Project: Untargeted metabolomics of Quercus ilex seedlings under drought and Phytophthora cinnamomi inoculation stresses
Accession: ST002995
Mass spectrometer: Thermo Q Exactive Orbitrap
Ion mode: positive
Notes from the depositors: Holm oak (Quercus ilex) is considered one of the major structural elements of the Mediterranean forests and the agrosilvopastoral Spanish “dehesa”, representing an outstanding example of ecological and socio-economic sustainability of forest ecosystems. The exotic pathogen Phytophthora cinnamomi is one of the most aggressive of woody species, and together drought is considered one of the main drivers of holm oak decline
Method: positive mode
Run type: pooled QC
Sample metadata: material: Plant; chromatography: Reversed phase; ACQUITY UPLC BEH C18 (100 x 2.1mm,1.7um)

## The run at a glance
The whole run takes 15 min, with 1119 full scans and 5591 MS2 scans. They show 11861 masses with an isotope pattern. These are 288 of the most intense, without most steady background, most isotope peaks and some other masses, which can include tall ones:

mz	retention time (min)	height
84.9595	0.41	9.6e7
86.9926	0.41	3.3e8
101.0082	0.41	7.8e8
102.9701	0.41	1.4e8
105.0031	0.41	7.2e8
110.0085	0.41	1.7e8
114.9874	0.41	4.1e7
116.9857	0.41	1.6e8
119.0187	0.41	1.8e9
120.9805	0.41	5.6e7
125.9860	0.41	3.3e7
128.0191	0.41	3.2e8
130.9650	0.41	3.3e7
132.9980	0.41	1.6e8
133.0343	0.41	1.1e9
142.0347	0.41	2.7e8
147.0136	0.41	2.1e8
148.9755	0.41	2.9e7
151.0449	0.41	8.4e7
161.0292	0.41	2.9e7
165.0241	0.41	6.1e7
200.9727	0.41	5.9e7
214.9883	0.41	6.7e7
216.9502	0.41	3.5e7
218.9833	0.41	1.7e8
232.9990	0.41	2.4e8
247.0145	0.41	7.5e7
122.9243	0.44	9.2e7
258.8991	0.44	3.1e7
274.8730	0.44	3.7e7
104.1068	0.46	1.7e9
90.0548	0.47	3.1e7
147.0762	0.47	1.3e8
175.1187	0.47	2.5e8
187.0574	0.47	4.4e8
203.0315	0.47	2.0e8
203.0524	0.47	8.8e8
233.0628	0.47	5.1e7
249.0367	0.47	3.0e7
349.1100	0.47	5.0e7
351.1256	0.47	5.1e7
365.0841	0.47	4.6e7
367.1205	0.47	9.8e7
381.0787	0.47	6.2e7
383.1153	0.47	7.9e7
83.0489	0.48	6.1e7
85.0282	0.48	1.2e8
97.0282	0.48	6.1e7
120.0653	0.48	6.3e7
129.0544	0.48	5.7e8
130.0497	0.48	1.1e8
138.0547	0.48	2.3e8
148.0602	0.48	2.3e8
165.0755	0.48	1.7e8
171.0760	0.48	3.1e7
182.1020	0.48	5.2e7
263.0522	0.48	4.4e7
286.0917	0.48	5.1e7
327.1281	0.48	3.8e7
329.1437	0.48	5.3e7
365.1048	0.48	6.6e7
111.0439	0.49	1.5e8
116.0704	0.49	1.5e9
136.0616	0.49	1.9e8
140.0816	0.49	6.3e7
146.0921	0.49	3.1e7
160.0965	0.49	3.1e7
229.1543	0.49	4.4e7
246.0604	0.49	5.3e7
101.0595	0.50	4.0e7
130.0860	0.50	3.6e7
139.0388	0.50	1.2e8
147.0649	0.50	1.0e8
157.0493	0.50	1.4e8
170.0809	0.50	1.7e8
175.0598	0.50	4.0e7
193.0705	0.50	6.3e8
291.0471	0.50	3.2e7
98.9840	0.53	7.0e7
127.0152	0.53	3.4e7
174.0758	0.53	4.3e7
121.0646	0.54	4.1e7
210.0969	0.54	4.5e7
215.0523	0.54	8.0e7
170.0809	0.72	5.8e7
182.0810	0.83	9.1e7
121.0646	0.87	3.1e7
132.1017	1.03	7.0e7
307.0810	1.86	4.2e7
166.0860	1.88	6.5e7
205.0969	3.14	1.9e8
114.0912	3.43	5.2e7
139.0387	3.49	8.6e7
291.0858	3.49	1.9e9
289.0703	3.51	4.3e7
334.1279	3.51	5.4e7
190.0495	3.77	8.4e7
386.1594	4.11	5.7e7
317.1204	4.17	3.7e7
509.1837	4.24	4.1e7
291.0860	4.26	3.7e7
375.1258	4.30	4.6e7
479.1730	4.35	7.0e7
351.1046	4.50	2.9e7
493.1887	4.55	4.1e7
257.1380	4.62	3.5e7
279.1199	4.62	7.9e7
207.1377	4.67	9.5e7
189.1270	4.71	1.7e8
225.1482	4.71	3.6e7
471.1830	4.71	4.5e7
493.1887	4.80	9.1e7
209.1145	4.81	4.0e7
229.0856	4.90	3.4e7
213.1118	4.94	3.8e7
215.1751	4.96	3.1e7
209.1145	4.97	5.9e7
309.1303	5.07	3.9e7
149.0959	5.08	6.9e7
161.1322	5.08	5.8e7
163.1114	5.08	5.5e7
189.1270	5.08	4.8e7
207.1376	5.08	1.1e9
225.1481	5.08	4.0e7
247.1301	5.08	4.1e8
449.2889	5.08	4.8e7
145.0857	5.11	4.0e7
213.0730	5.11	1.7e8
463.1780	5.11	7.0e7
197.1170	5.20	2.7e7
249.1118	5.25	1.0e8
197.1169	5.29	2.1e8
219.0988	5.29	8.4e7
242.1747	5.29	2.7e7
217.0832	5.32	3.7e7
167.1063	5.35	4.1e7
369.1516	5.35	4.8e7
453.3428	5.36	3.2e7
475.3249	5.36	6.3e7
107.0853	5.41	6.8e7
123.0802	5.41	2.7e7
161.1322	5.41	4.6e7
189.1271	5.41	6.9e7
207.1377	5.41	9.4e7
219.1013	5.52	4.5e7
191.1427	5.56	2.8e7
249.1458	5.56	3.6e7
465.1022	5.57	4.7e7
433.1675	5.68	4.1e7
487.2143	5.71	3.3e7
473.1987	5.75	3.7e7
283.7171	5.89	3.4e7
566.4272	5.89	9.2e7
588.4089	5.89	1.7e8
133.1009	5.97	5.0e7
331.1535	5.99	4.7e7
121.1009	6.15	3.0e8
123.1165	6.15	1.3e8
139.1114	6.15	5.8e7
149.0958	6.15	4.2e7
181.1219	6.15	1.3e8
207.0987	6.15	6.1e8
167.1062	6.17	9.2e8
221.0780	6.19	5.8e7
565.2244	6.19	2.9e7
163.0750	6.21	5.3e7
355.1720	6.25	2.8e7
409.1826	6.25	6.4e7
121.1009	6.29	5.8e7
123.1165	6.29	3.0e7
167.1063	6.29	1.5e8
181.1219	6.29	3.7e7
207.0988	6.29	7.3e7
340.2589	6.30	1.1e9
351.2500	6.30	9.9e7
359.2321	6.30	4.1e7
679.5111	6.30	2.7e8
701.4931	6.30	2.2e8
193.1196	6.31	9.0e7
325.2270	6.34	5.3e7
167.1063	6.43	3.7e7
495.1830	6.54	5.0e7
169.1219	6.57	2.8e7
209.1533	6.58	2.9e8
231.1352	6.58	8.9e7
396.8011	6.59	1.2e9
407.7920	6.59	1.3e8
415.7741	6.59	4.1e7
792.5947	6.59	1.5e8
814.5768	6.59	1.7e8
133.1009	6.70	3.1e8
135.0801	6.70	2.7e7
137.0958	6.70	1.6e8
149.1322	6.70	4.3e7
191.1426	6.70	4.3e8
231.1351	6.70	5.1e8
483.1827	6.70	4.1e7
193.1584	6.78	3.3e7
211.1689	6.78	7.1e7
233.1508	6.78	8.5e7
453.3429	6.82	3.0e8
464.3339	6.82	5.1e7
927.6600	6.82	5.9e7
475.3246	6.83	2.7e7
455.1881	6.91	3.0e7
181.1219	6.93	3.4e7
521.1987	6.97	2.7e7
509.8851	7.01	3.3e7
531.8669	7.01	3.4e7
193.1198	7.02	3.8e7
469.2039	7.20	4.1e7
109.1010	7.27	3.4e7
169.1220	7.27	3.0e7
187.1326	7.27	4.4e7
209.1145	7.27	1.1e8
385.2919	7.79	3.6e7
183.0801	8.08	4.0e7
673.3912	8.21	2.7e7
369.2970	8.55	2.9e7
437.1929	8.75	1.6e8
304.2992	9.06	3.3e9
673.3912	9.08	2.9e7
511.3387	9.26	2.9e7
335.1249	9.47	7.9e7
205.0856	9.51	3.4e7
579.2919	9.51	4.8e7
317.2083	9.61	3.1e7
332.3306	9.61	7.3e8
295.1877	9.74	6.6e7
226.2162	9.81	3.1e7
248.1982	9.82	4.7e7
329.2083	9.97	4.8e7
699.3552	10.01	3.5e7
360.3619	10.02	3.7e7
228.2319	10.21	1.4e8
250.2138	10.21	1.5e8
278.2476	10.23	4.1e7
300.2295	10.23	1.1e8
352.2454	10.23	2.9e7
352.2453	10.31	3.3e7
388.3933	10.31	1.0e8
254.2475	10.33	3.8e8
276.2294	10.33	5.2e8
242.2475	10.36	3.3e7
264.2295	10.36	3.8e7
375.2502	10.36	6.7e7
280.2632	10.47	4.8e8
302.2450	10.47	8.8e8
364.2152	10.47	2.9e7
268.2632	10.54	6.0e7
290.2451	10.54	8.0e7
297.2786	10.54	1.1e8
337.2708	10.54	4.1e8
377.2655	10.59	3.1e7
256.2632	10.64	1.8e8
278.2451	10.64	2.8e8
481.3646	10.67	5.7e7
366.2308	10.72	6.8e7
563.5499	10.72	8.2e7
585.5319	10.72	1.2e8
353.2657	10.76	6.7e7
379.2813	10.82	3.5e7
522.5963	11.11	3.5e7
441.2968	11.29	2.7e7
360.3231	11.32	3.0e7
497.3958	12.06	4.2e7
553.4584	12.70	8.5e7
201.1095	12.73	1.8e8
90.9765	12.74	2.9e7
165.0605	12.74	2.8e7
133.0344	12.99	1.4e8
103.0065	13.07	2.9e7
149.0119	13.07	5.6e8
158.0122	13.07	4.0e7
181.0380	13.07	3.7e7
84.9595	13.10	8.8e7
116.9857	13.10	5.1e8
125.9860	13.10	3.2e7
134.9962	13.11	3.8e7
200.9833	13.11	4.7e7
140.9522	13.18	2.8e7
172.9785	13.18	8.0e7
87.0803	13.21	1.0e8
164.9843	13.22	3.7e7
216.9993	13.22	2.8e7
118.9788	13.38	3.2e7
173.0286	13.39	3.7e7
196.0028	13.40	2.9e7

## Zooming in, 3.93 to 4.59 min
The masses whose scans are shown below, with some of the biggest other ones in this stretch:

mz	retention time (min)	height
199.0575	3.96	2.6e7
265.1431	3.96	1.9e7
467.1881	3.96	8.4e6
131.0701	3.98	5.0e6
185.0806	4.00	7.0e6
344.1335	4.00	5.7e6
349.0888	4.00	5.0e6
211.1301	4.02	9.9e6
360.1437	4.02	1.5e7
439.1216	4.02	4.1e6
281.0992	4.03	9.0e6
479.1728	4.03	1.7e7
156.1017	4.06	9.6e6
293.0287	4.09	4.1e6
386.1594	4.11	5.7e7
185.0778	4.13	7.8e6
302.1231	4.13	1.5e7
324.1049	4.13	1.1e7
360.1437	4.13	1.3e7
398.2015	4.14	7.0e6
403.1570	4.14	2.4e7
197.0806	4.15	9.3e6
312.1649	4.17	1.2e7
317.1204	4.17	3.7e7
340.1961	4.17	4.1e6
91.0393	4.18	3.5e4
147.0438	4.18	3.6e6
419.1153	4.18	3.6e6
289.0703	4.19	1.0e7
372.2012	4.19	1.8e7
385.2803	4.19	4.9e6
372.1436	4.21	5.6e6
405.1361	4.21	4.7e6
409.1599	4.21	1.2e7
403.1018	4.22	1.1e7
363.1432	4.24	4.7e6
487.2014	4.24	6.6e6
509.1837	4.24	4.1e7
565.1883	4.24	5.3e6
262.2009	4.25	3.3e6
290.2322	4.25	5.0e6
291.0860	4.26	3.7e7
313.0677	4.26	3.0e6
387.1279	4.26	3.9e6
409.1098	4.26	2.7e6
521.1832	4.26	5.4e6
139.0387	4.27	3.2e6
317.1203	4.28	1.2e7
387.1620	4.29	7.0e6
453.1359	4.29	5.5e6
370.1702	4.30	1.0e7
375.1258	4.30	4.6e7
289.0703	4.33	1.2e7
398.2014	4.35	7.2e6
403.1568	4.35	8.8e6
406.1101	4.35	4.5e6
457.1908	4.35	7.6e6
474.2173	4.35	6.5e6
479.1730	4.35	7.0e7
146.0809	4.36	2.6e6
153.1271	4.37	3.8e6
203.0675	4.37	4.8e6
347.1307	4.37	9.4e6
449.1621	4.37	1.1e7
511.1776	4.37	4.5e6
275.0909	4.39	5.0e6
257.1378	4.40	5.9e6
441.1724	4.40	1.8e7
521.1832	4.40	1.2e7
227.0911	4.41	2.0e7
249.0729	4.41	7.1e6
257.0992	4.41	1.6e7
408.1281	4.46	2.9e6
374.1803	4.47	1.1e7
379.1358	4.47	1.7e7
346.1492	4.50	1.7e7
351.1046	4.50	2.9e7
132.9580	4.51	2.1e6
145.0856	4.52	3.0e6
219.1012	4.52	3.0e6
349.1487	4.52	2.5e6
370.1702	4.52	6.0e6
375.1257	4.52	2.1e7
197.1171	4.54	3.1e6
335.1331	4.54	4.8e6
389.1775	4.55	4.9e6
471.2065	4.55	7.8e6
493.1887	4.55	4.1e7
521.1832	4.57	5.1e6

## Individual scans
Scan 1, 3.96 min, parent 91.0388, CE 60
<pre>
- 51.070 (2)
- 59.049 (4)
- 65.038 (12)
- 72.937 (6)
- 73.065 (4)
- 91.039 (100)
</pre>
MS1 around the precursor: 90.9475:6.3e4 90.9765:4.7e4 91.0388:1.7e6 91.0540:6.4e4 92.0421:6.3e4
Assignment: Ion C3H7O3+, likely [M+H]+ of C3H6O3; structure open.

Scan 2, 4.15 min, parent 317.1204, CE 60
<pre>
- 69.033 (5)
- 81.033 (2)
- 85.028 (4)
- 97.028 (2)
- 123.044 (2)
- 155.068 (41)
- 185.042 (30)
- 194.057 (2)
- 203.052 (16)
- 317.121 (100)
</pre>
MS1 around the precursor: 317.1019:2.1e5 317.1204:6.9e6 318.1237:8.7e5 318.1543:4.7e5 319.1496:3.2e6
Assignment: Ion C12H22NaO8+, likely [M+Na]+ of C12H22O8; structure open. Confidence 0.97.
Peak assignments: 69.033 C4H5O+; 81.033 C5H5O+; 85.028 C4H5O2+; 97.028 C5H5O2+; 123.044 C7H7O2+; 155.068 C6H12NaO3+; 185.042 C6H10NaO5+; 203.052 C6H12NaO6+; 317.121 C12H22NaO8+ (precursor)

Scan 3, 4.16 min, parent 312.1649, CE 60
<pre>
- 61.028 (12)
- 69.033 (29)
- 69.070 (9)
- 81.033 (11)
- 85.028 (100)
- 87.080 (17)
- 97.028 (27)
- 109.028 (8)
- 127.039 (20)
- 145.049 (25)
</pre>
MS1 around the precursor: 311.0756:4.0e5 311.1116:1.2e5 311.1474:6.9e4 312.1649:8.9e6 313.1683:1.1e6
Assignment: Appears at about the same time as scan 2, and the two masses fit one molecule, C12H22O8, as [M+Na]+ there and [M+NH4]+ here. That would make the ion C12H26NO8+.
Peak assignments: 61.028 C2H5O2+; 69.033 C4H5O+; 69.070 C5H9+; 81.033 C5H5O+; 85.028 C4H5O2+; 87.080 C5H11O+; 97.028 C5H5O2+; 109.028 C6H5O2+; 127.039 C6H7O3+; 145.049 C6H9O4+

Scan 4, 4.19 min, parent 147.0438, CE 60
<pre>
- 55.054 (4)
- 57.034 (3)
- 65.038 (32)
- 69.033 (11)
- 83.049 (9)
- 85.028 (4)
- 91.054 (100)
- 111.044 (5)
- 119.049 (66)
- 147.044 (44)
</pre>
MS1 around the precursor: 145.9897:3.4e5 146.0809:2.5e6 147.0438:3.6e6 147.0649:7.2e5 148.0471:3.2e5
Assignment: Ion formula C9H7O2+; adduct and structure open. Possibly formed in the source. Confidence 1.00.
Peak assignments: 65.038 C5H5+; 91.054 C7H7+; 119.049 C8H7O+; 147.044 C9H7O2+ (precursor)

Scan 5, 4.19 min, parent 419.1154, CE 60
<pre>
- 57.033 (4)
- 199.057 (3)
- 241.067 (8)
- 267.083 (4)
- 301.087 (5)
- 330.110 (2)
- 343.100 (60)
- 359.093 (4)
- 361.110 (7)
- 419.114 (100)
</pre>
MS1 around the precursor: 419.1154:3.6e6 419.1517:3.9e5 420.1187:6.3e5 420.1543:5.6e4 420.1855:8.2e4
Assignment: Ion formula C15H24NaO12+; adduct and structure open. Confidence 0.93.
Peak assignments: 57.033 C3H5O+; 199.057 C7H12NaO5+; 241.067 C9H14NaO6+; 267.083 C11H16NaO6+; 343.100 C13H20NaO9+; 361.110 C13H22NaO10+; 419.114 C15H24NaO12+ (precursor)

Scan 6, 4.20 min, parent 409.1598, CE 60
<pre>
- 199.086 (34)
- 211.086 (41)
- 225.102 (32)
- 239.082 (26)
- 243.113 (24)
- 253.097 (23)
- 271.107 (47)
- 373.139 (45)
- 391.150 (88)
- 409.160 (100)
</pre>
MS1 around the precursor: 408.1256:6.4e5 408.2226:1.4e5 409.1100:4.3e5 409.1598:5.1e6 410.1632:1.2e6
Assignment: Ion C19H25N2O8+, likely [M+H]+ of C19H24N2O8; structure open. Confidence 0.78.
Peak assignments: 199.086 C12H11N2O+; 211.086 C13H11N2O+; 225.102 C14H13N2O+; 243.113 C14H15N2O2+; 271.107 C15H15N2O3+; 373.139 C19H21N2O6+; 391.150 C19H23N2O7+; 409.160 C19H25N2O8+ (precursor)

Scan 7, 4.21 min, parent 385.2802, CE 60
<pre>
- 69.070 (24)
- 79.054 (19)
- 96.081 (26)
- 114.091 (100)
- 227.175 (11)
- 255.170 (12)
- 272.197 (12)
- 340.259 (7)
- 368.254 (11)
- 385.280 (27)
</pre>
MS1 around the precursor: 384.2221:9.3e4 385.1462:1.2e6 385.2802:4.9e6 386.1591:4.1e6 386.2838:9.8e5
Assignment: Ion C19H37N4O4+, likely [M+H]+ of C19H36N4O4; structure open. Confidence 0.92.
Peak assignments: 69.070 C5H9+; 79.054 C6H7+; 96.081 C6H10N+; 114.091 C6H12NO+; 227.175 C12H23N2O2+; 255.170 C13H23N2O3+; 272.197 C13H26N3O3+; 340.259 C18H34N3O3+; 368.254 C19H34N3O4+; 385.280 C19H37N4O4+ (precursor)

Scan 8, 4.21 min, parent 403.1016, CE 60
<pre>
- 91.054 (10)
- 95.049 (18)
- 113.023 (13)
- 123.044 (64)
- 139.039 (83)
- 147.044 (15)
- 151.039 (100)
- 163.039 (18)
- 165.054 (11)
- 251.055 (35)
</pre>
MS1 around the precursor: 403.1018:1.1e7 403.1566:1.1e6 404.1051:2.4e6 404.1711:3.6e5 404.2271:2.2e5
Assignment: Ion C20H19O9+, likely [M+H]+ of C20H18O9; structure open. Confidence 0.93.
Ranked candidates for C20H18O9 [M+H]+: O=C1COC(Cc2c(O)cc(O)c3c2OC(c2ccc(O)c(O)c2)C(O)C3)=C1O: 14%; O=C1COC(Cc2c(O)cc3c(c2O)CC(O)C(c2ccc(O)c(O)c2)O3)=C1O: 10%; something else: 76%
Peak assignments: 91.054 C7H7+; 95.049 C6H7O+; 113.023 C5H5O3+; 123.044 C7H7O2+; 139.039 C7H7O3+; 147.044 C9H7O2+; 151.039 C8H7O3+; 163.039 C9H7O3+; 165.054 C9H9O3+; 251.055 C12H11O6+

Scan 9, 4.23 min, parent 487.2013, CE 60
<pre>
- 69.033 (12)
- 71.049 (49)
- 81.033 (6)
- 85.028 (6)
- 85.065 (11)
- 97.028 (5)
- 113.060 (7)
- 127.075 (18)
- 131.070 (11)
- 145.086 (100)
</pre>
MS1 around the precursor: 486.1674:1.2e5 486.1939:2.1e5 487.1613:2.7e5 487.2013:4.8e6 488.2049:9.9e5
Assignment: Ion C19H35O14+, likely [M+H]+ of C19H34O14; structure open. Confidence 0.86.
Peak assignments: 69.033 C4H5O+; 71.049 C4H7O+; 81.033 C5H5O+; 85.028 C4H5O2+; 85.065 C5H9O+; 97.028 C5H5O2+; 113.060 C6H9O2+; 127.075 C7H11O2+; 131.070 C6H11O3+; 145.086 C7H13O3+

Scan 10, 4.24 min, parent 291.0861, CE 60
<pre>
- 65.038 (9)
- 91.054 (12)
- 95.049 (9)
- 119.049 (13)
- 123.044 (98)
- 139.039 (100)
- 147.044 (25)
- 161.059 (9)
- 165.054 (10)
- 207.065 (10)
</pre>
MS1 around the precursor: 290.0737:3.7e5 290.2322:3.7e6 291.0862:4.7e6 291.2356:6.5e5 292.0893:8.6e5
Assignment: Putatively epicatechin (C15H14O6, [M+H]+): Oc1cc(C2Oc3cc(O)cc(O)c3CC2O)ccc1O Ambiguous: 3`,4,4`,5,7-Pentahydroxyflavan (Oc1cc(O)c2c(c1)OC(c1ccc(O)c(O)c1)CC2O) fits too.
Peak assignments: 65.038 C5H5+; 91.054 C7H7+; 95.049 C6H7O+; 119.049 C8H7O+; 123.044 C7H7O2+; 139.039 C7H7O3+; 147.044 C9H7O2+; 161.059 C10H9O2+; 165.054 C9H9O3+

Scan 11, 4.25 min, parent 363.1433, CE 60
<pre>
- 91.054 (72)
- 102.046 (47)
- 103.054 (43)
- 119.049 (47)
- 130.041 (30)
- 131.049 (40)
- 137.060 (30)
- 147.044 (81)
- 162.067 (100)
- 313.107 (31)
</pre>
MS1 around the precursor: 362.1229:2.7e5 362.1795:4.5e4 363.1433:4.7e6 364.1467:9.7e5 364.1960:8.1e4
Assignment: Ion formula C19H23O7+; adduct and structure open. Confidence 0.98.
Peak assignments: 91.054 C7H7+; 102.046 C8H6+•; 103.054 C8H7+; 119.049 C8H7O+; 130.041 C9H6O+•; 131.049 C9H7O+; 137.060 C8H9O2+; 147.044 C9H7O2+; 162.067 C10H10O2+•; 313.107 C18H17O5+

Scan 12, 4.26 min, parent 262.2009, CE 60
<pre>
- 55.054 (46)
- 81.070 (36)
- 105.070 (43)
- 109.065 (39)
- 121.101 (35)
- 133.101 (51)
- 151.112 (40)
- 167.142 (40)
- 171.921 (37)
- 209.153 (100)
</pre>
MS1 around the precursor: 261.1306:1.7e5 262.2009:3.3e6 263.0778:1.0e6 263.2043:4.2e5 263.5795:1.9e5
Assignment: Ion C13H28NO4+, likely [M+NH4]+ of C13H24O4; structure open. Confidence 0.98.
Peak assignments: 55.054 C4H7+; 81.070 C6H9+; 105.070 C8H9+; 109.065 C7H9O+; 121.101 C9H13+; 133.101 C10H13+; 151.112 C10H15O+; 167.142 C11H19O+; 209.153 C13H21O2+

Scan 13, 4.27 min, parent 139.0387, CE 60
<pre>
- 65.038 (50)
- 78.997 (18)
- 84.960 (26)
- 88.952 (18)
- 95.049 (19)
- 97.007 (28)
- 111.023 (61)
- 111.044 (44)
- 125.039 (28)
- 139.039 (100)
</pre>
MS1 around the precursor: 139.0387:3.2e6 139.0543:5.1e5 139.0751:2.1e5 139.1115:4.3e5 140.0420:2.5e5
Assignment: Best ion formula, uncertain: C7H7O3+. Possibly formed in the source.

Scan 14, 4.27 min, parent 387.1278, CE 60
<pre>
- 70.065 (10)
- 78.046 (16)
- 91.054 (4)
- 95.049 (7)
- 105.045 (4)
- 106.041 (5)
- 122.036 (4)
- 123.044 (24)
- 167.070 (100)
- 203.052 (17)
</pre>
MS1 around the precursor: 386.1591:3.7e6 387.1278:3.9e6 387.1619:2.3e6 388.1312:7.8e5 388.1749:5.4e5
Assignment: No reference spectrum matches. No formula scored well. Small ions: 167.070 C9H11O3+, 123.044 C7H7O2+, 95.049 C6H7O+, 70.065 C4H8N+.

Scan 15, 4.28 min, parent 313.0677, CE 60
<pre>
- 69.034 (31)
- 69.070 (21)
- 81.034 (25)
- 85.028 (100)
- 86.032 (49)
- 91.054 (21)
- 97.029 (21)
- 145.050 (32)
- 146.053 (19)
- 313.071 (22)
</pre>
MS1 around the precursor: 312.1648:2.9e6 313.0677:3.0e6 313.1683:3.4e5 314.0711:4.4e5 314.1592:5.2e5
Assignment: Elutes with scan 10, and the two masses fit one molecule, C15H14O6, as [M+H]+ there and [M+Na]+ here. Likely epicatechin, Oc1cc(O)c2c(c1)OC(c1ccc(O)c(O)c1)C(O)C2 (C15H14O6, [M+Na]+). Confidence 0.78. Likely class: Flavonoids. Another ion of the same compound would help confirm this.
Peak assignments: 69.034 C4H5O+; 69.070 C5H9+; 81.034 C5H5O+; 85.028 C4H5O2+; 91.054 C7H7+ benzyl/tropylium; 97.029 C5H5O2+; 145.050 C6H9O4+; 313.071 C15H14NaO6+ (precursor)

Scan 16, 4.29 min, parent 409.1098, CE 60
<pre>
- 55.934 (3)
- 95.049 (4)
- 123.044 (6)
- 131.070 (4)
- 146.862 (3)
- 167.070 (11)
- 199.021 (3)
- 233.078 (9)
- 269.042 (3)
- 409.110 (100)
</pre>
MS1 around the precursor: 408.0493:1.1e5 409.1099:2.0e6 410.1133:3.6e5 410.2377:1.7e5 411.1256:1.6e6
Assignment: Best ion formula, uncertain: C17H22NaO10+. Confidence 0.78.
Peak assignments: 95.049 C6H7O+; 123.044 C7H7O2+; 131.070 C6H11O3+; 167.070 C9H11O3+; 199.021 C6H8NaO6+; 233.078 C11H14NaO4+; 409.110 C17H22NaO10+ (precursor)

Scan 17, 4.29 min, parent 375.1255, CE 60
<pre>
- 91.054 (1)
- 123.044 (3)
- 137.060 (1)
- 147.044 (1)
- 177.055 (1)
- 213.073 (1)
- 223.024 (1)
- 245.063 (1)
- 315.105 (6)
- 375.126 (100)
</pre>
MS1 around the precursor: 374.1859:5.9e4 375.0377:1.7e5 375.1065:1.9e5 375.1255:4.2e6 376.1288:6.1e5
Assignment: Ion C14H24NaO10+, likely [M+Na]+ of C14H24O10; structure open. Confidence 0.91.
Peak assignments: 91.054 C7H7+; 123.044 C7H7O2+; 137.060 C8H9O2+; 147.044 C9H7O2+; 177.055 C10H9O3+; 213.073 C8H14NaO5+; 245.063 C8H14NaO7+; 315.105 C12H20NaO8+; 375.126 C14H24NaO10+ (precursor)

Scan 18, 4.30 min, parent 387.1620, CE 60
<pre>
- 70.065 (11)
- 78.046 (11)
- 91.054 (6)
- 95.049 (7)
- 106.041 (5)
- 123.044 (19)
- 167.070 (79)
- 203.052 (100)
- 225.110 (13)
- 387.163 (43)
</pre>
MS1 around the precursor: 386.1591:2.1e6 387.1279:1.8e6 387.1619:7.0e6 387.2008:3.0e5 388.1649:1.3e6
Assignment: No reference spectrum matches. No formula scored well. Mass differences fit C6H10O5 to 225.110. Small ions: 167.070 C9H11O3+, 123.044 C7H7O2+, 95.049 C6H7O+, 91.054 C7H7+, 70.065 C4H8N+.

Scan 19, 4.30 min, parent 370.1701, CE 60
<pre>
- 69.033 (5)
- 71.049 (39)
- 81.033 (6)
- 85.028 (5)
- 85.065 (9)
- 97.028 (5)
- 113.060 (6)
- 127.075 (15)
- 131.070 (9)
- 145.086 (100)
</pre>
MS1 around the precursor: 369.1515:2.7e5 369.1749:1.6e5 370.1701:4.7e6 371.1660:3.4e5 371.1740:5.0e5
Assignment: Appears at about the same time as scan 17, and together they fit one molecule, C14H24O10, as [M+Na]+ there and [M+NH4]+ here. The ion is then C14H28NO10+.
Peak assignments: 69.033 C4H5O+; 71.049 C4H7O+; 81.033 C5H5O+; 85.028 C4H5O2+; 85.065 C5H9O+; 97.028 C5H5O2+; 113.060 C6H9O2+; 127.075 C7H11O2+; 131.070 C6H11O3+; 145.086 C7H13O3+

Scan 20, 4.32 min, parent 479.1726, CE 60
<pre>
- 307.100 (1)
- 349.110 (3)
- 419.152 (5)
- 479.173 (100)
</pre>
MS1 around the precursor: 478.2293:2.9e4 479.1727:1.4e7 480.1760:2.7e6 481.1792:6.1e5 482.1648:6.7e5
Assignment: Ion C18H32NaO13+, likely [M+Na]+ of C18H32O13; structure open. Confidence 0.97.
Peak assignments: 307.100 C10H20NaO9+; 349.110 C12H22NaO10+; 419.152 C16H28NaO11+; 479.173 C18H32NaO13+ (precursor)

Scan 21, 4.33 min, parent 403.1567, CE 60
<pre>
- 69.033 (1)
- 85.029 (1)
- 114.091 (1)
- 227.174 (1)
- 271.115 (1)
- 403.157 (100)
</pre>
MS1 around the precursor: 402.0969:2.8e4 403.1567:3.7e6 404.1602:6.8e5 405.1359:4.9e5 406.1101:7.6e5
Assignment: Ion C16H28NaO10+, likely [M+Na]+ of C16H28O10; structure open. Another ion of the same compound would help confirm this. Confidence 0.92.
Peak assignments: 69.033 C4H5O+; 85.029 C4H5O2+; 271.115 C11H20NaO6+; 403.157 C16H28NaO10+ (precursor)

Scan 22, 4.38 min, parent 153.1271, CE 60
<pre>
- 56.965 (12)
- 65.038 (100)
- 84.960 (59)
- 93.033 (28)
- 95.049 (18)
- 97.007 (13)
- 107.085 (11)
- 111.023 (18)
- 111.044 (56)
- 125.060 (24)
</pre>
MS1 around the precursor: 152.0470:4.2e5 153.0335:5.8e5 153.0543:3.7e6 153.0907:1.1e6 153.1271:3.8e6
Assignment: Ion formula C10H17O+; adduct and structure open. Some main peaks are unassigned, so the spectrum may be mixed. The spectrum may be mixed.

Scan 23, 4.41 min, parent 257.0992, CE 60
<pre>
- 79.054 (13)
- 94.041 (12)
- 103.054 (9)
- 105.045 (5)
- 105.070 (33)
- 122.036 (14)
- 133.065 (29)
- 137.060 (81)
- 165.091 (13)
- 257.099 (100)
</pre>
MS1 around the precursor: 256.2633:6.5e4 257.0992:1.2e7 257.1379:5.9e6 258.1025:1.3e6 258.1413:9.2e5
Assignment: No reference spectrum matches. Formula candidates: C10H18NaO6+ 0.34. Small ions: 105.070 C8H9+, 105.045 C6H5N2+, 103.054 C8H7+, 79.054 C6H7+.

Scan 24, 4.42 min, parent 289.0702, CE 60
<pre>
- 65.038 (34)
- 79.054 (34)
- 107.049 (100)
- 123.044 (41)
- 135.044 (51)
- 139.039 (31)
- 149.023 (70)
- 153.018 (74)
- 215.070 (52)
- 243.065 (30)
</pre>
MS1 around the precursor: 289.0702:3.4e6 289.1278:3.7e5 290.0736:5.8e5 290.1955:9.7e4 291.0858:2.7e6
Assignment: Ion C15H13O6+, likely [M+H]+ of C15H12O6; structure open. A better scan would help confirm this. Confidence 0.92.
Ranked candidates for C15H12O6 [M+H]+: 2-(3,4-dihydroxyphenyl)-2H-chromene-3,5,7-triol, OC1=Cc2c(O)cc(O)cc2OC1c1ccc(O)c(O)c1: 10%; O=C1Oc2cc(O)cc(O)c2CC1c1ccc(O)cc1O: 3%; 2-(2,6-dihydroxyphenyl)-5,7-dihydroxy-4H-chromen-3-one, O=C1Cc2c(O)cc(O)cc2OC1c1c(O)cccc1O: 3%; something else: 84%
Peak assignments: 65.038 C5H5+; 79.054 C6H7+; 107.049 C7H7O+; 123.044 C7H7O2+; 135.044 C8H7O2+; 139.039 C7H7O3+; 149.023 C8H5O3+; 153.018 C7H5O4+; 215.070 C13H11O3+; 243.065 C14H11O4+

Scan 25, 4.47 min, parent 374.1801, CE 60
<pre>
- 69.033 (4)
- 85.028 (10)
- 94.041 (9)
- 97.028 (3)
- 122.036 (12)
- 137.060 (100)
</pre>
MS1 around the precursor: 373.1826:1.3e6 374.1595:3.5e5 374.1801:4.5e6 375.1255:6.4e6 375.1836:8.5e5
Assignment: Tentatively Zingerone I(2)-glucopyranoside, COc1cc(CCC(C)=O)ccc1OC1OC(CO)C(O)C(O)C1O or a related isomer (C17H24O8, [M+NH4]+). Confidence 0.67. Likely class: Organooxygen compounds.
Peak assignments: 85.028 C4H5O2+; 122.036 C7H6O2+•; 137.060 C8H9O2+

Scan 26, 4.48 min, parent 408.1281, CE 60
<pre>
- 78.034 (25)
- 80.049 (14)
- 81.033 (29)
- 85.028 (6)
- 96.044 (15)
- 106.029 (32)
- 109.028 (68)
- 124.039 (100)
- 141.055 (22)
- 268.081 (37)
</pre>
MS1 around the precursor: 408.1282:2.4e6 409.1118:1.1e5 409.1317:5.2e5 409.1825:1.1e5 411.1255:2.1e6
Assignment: Ion formula C19H22NO9+; adduct and structure open. Confidence 0.99. Likely class: Organooxygen compounds.
Peak assignments: 78.034 C5H4N+; 80.049 C5H6N+; 81.033 C5H5O+; 85.028 C4H5O2+; 96.044 C5H6NO+; 106.029 C6H4NO+; 109.028 C6H5O2+; 124.039 C6H6NO2+; 141.055 C7H9O3+; 268.081 C12H14NO6+

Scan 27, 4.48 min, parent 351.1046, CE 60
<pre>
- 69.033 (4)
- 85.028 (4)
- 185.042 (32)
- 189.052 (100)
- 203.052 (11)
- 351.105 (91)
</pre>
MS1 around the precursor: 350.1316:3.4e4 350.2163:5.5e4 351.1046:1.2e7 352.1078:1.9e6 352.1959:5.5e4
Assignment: Ion C15H20NaO8+, likely [M+Na]+ of C15H20O8; structure open. Confidence 0.99.
Peak assignments: 69.033 C4H5O+; 185.042 C6H10NaO5+; 189.052 C9H10NaO3+; 203.052 C6H12NaO6+; 351.105 C15H20NaO8+ (precursor)

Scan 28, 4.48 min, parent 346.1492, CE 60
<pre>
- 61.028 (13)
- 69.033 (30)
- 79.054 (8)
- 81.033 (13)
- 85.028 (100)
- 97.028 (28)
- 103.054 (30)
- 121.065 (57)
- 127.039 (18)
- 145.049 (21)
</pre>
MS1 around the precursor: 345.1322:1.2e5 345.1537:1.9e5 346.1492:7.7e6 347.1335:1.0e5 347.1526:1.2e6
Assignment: Elutes with scan 27, and together they fit one molecule, C15H20O8, as [M+Na]+ there and [M+NH4]+ here. That would make the ion C15H24NO8+.
Peak assignments: 61.028 C2H5O2+; 69.033 C4H5O+; 81.033 C5H5O+; 85.028 C4H5O2+; 97.028 C5H5O2+; 103.054 C8H7+; 121.065 C8H9O+; 127.039 C6H7O3+

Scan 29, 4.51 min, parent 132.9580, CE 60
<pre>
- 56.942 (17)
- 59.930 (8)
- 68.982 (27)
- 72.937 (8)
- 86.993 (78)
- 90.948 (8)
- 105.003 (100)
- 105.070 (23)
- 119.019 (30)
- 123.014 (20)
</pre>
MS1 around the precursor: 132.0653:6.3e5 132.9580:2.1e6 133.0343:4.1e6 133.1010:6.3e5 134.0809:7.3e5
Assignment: Likely inorganic or metal-containing ion. A better scan would help confirm this. Confidence 0.78. The spectrum may be mixed.

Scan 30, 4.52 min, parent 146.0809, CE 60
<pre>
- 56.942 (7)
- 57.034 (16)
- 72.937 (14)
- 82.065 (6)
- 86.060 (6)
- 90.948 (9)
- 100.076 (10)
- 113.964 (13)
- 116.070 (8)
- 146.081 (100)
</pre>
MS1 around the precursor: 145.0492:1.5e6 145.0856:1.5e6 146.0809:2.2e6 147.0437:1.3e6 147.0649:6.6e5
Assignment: Best ion formula, uncertain: C6H12NO3+.

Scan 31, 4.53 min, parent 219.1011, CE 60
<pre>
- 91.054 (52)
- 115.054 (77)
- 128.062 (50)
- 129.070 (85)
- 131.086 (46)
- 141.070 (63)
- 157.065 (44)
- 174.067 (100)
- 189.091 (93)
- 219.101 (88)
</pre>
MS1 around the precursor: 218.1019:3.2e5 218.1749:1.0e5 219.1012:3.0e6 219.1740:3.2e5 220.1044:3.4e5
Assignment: Ion formula C13H15O3+; adduct and structure open. Confidence 1.00.
Peak assignments: 91.054 C7H7+; 115.054 C9H7+; 128.062 C10H8+•; 129.070 C10H9+; 131.086 C10H11+; 141.070 C11H9+; 157.065 C11H9O+; 174.067 C11H10O2+•; 189.091 C12H13O2+; 219.101 C13H15O3+ (precursor)

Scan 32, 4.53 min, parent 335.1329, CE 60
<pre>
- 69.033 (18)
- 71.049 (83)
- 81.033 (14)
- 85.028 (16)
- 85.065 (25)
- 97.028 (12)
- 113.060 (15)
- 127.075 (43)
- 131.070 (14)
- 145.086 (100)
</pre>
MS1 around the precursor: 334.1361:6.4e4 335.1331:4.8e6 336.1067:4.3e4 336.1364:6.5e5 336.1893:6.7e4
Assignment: Ion formula C14H23O9+; adduct and structure open. Confidence 0.94.
Peak assignments: 69.033 C4H5O+; 71.049 C4H7O+; 81.033 C5H5O+; 85.028 C4H5O2+; 85.065 C5H9O+; 97.028 C5H5O2+; 113.060 C6H9O2+; 127.075 C7H11O2+; 131.070 C6H11O3+; 145.086 C7H13O3+

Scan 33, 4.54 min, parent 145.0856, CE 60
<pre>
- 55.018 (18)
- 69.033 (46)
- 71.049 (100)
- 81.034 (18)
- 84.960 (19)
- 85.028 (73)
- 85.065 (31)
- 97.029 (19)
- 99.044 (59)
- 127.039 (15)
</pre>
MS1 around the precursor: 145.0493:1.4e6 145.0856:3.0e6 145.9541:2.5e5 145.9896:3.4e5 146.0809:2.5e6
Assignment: Ion formula C7H13O3+; adduct and structure open. Confidence 1.00.
Peak assignments: 55.018 C3H3O+; 69.033 C4H5O+; 71.049 C4H7O+; 81.034 C5H5O+; 85.028 C4H5O2+; 85.065 C5H9O+; 97.029 C5H5O2+; 99.044 C5H7O2+

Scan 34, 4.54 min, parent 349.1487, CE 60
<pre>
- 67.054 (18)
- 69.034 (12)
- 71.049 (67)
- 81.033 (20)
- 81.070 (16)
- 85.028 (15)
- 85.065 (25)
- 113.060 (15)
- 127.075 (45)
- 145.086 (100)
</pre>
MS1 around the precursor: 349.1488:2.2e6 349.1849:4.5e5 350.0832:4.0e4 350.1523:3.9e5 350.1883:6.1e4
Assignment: Ion formula C15H25O9+; adduct and structure open. Confidence 0.93.
Peak assignments: 67.054 C5H7+; 69.034 C4H5O+; 71.049 C4H7O+; 81.033 C5H5O+; 81.070 C6H9+; 85.028 C4H5O2+; 85.065 C5H9O+; 113.060 C6H9O2+; 127.075 C7H11O2+; 145.086 C7H13O3+

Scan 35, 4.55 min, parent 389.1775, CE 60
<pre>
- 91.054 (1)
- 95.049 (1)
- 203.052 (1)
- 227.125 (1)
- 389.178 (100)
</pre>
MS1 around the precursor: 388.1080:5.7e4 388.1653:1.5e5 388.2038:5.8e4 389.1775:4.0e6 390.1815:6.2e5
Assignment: Ion formula C16H30NaO9+; adduct and structure open. Confidence 0.96.
Ranked candidates for C16H30O9 [M+Na]+: C=C(CCC(O)C(C)(C)OC1OC(CO)C(O)C(O)C1O)C(O)CO: 24%; CC(C)C(=O)CC(COC1OC(CO)C(O)C(O)C1O)C(O)C(C)O: 5%; 3-O-mannosyl-3,5-dihydrodecanoic acid, CCCCCC(O)CC(CC(=O)O)OC1OC(CO)C(O)C(O)C1O: 4%; something else: 67%
Peak assignments: 91.054 C7H7+; 95.049 C6H7O+; 203.052 C6H12NaO6+; 227.125 C10H20NaO4+; 389.178 C16H30NaO9+ (precursor)

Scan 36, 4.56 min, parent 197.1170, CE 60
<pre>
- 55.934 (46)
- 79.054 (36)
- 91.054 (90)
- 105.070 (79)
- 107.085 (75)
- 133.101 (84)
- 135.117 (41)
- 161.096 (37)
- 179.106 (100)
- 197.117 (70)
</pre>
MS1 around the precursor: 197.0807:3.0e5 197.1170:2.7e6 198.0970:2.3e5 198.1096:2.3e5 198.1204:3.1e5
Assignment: Ion C11H17O3+, likely [M+H]+ of C11H16O3; structure open. Confidence 0.93.
Ranked candidates for C11H16O3 [M+H]+: Loliolide, CC1(C)CC(O)CC2(C)OC(=O)C=C12: 46%; 2-hydroxy-8-methyl-10-oxatricyclo[5.4.0.04,8]undecan-9-one, CC12C(=O)OCC3C(O)CC1CCC32: 8%; 8-hydroxy-5,5-dimethyl-4-oxatricyclo[5.2.1.02,6]decan-3-one, CC1(C)OC(=O)C2C3CC(O)C(C3)C21: 6%; CC(C)(O)C1C2CC3OC(=O)C1C3C2: 3%; something else: 37%
Peak assignments: 79.054 C6H7+; 91.054 C7H7+; 105.070 C8H9+; 107.085 C8H11+; 133.101 C10H13+; 135.117 C10H15+; 161.096 C11H13O+; 179.106 C11H15O2+; 197.117 C11H17O3+ (precursor)

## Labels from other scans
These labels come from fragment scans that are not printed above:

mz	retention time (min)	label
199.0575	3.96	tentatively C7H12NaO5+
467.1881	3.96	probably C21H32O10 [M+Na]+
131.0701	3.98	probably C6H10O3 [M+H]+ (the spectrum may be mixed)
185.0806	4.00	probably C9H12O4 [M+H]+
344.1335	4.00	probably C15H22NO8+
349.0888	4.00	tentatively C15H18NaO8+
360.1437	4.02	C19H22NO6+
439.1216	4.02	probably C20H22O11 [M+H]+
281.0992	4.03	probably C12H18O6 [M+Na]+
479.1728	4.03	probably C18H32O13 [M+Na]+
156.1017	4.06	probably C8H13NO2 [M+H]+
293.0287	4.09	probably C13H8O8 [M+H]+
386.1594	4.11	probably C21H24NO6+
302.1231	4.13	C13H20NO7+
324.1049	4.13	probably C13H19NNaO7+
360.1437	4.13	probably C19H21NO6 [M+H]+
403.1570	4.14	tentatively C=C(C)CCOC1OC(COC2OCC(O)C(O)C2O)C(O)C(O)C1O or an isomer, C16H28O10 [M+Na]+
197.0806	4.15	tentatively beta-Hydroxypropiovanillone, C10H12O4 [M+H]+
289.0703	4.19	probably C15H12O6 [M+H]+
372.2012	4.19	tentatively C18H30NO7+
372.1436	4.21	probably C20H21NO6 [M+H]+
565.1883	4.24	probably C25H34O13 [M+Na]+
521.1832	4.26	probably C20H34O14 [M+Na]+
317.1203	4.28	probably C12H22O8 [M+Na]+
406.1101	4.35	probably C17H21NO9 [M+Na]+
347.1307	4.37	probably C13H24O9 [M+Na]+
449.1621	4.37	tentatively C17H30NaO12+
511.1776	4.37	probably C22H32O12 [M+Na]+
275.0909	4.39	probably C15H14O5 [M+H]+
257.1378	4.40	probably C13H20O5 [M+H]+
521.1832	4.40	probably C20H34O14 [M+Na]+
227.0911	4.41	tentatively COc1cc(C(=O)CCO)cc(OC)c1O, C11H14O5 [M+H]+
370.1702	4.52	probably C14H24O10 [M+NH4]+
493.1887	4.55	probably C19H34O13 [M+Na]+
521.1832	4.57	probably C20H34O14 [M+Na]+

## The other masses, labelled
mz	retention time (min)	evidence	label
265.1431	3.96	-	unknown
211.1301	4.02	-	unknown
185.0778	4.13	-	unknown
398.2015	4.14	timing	probably [M+NH4]+ of the molecule that gives 403.1570 (tentatively C=C(C)CCOC1OC(COC2OCC(O)C(O)C2O)C(O)C(O)C1O or an isomer)
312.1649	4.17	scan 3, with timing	probably [M+NH4]+ of the molecule that gives 317.1204 (C12H22O8)
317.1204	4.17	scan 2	probably C12H22O8 [M+Na]+
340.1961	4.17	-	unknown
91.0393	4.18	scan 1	probably C3H6O3 [M+H]+
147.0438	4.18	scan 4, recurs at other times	C9H7O2+ (perhaps background, or a peak's tail)
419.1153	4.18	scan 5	C15H24NaO12+
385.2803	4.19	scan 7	probably C19H36N4O4 [M+H]+
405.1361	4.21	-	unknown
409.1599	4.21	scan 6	probably C19H24N2O8 [M+H]+
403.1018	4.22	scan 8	probably C20H18O9 [M+H]+
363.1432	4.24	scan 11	C19H23O7+
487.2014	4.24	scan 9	probably C19H34O14 [M+H]+
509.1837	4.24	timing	probably [M+Na]+ of the molecule that gives 487.2014 (C19H34O14)
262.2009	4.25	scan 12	probably C13H24O4 [M+NH4]+
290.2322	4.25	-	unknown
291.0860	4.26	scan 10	putatively epicatechin or an isomer, C15H14O6 [M+H]+
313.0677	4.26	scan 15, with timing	probably [M+Na]+ of the molecule that gives 291.0860 (putatively epicatechin or an isomer)
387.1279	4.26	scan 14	unknown
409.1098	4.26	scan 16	tentatively C17H22NaO10+
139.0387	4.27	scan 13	tentatively C7H7O3+
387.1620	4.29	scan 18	unknown
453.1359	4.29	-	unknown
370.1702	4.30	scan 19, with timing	probably [M+NH4]+ of the molecule that gives 375.1258 (C14H24O10)
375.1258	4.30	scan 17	probably C14H24O10 [M+Na]+
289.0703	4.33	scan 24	probably C15H12O6 [M+H]+
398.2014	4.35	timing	probably [M+NH4]+ of the molecule that gives 403.1568 (C16H28O10)
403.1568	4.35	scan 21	probably C16H28O10 [M+Na]+
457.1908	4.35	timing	probably [M+H]+ of the molecule that gives 479.1730 (C18H32O13)
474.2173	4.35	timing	probably [M+NH4]+ of the molecule that gives 479.1730 (C18H32O13)
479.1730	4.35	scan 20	probably C18H32O13 [M+Na]+
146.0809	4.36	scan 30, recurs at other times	tentatively C6H12NO3+ (perhaps background, or a peak's tail)
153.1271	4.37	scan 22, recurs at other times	probably C10H17O+ (the spectrum may be mixed) (perhaps background, or a peak's tail)
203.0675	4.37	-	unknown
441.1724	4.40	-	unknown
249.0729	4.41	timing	probably [M+Na]+ of the molecule that gives 227.0911 (tentatively COc1cc(C(=O)CCO)cc(OC)c1O)
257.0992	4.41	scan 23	unknown
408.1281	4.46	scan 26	C19H22NO9+
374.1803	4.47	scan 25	tentatively Zingerone I(2)-glucopyranoside or an isomer, C17H24O8 [M+NH4]+
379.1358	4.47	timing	probably [M+Na]+ of the molecule that gives 374.1803 (tentatively Zingerone I(2)-glucopyranoside or an isomer)
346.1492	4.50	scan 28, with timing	probably [M+NH4]+ of the molecule that gives 351.1046 (C15H20O8)
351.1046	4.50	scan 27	probably C15H20O8 [M+Na]+
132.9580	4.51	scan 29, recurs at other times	probably an inorganic or metal-containing ion (perhaps background, or a peak's tail)
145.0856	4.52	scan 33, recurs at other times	C7H13O3+ (perhaps background, or a peak's tail)
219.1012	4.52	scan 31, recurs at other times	C13H15O3+ (perhaps background, or a peak's tail)
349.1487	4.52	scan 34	C15H25O9+
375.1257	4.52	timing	probably [M+Na]+ of the molecule that gives 370.1702 (C14H24O10)
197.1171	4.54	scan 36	probably C11H16O3 [M+H]+
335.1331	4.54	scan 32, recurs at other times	C14H23O9+ (perhaps background, or a peak's tail)
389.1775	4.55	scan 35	C16H30NaO9+
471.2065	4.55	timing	probably [M+H]+ of the molecule that gives 493.1887 (C19H34O13)

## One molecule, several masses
- At 4.14 min, 2 masses probably come from one molecule, tentatively C=C(C)CCOC1OC(COC2OCC(O)C(O)C2O)C(O)C(O)C1O or an isomer (C16H28O10): 403.1570 [M+Na]+ and 398.2015 [M+NH4]+.
- At 4.17 min, 2 masses probably come from one molecule, C12H22O8: 317.1204 [M+Na]+ and 312.1649 [M+NH4]+.
- At 4.24 min, 2 masses probably come from one molecule, C19H34O14: 487.2014 [M+H]+ and 509.1837 [M+Na]+.
- At 4.26 min, 2 masses probably come from one molecule, putatively epicatechin or an isomer (C15H14O6): 291.0860 [M+H]+ and 313.0677 [M+Na]+.
- At 4.30 min, 2 masses probably come from one molecule, C14H24O10: 375.1258 [M+Na]+ and 370.1702 [M+NH4]+.
- At 4.35 min, 3 masses probably come from one molecule, C18H32O13: 479.1730 [M+Na]+, 457.1908 [M+H]+ and 474.2173 [M+NH4]+.
- At 4.35 min, 2 masses probably come from one molecule, C16H28O10: 403.1568 [M+Na]+ and 398.2014 [M+NH4]+.
- At 4.41 min, 2 masses probably come from one molecule, tentatively COc1cc(C(=O)CCO)cc(OC)c1O (C11H14O5): 227.0911 [M+H]+ and 249.0729 [M+Na]+.
- At 4.47 min, 2 masses probably come from one molecule, tentatively Zingerone I(2)-glucopyranoside or an isomer (C17H24O8): 374.1803 [M+NH4]+ and 379.1358 [M+Na]+.
- At 4.50 min, 2 masses probably come from one molecule, C15H20O8: 351.1046 [M+Na]+ and 346.1492 [M+NH4]+.
- At 4.52 min, 2 masses probably come from one molecule, C14H24O10: 370.1702 [M+NH4]+ and 375.1257 [M+Na]+.
- At 4.55 min, 2 masses probably come from one molecule, C19H34O13: 493.1887 [M+Na]+ and 471.2065 [M+H]+.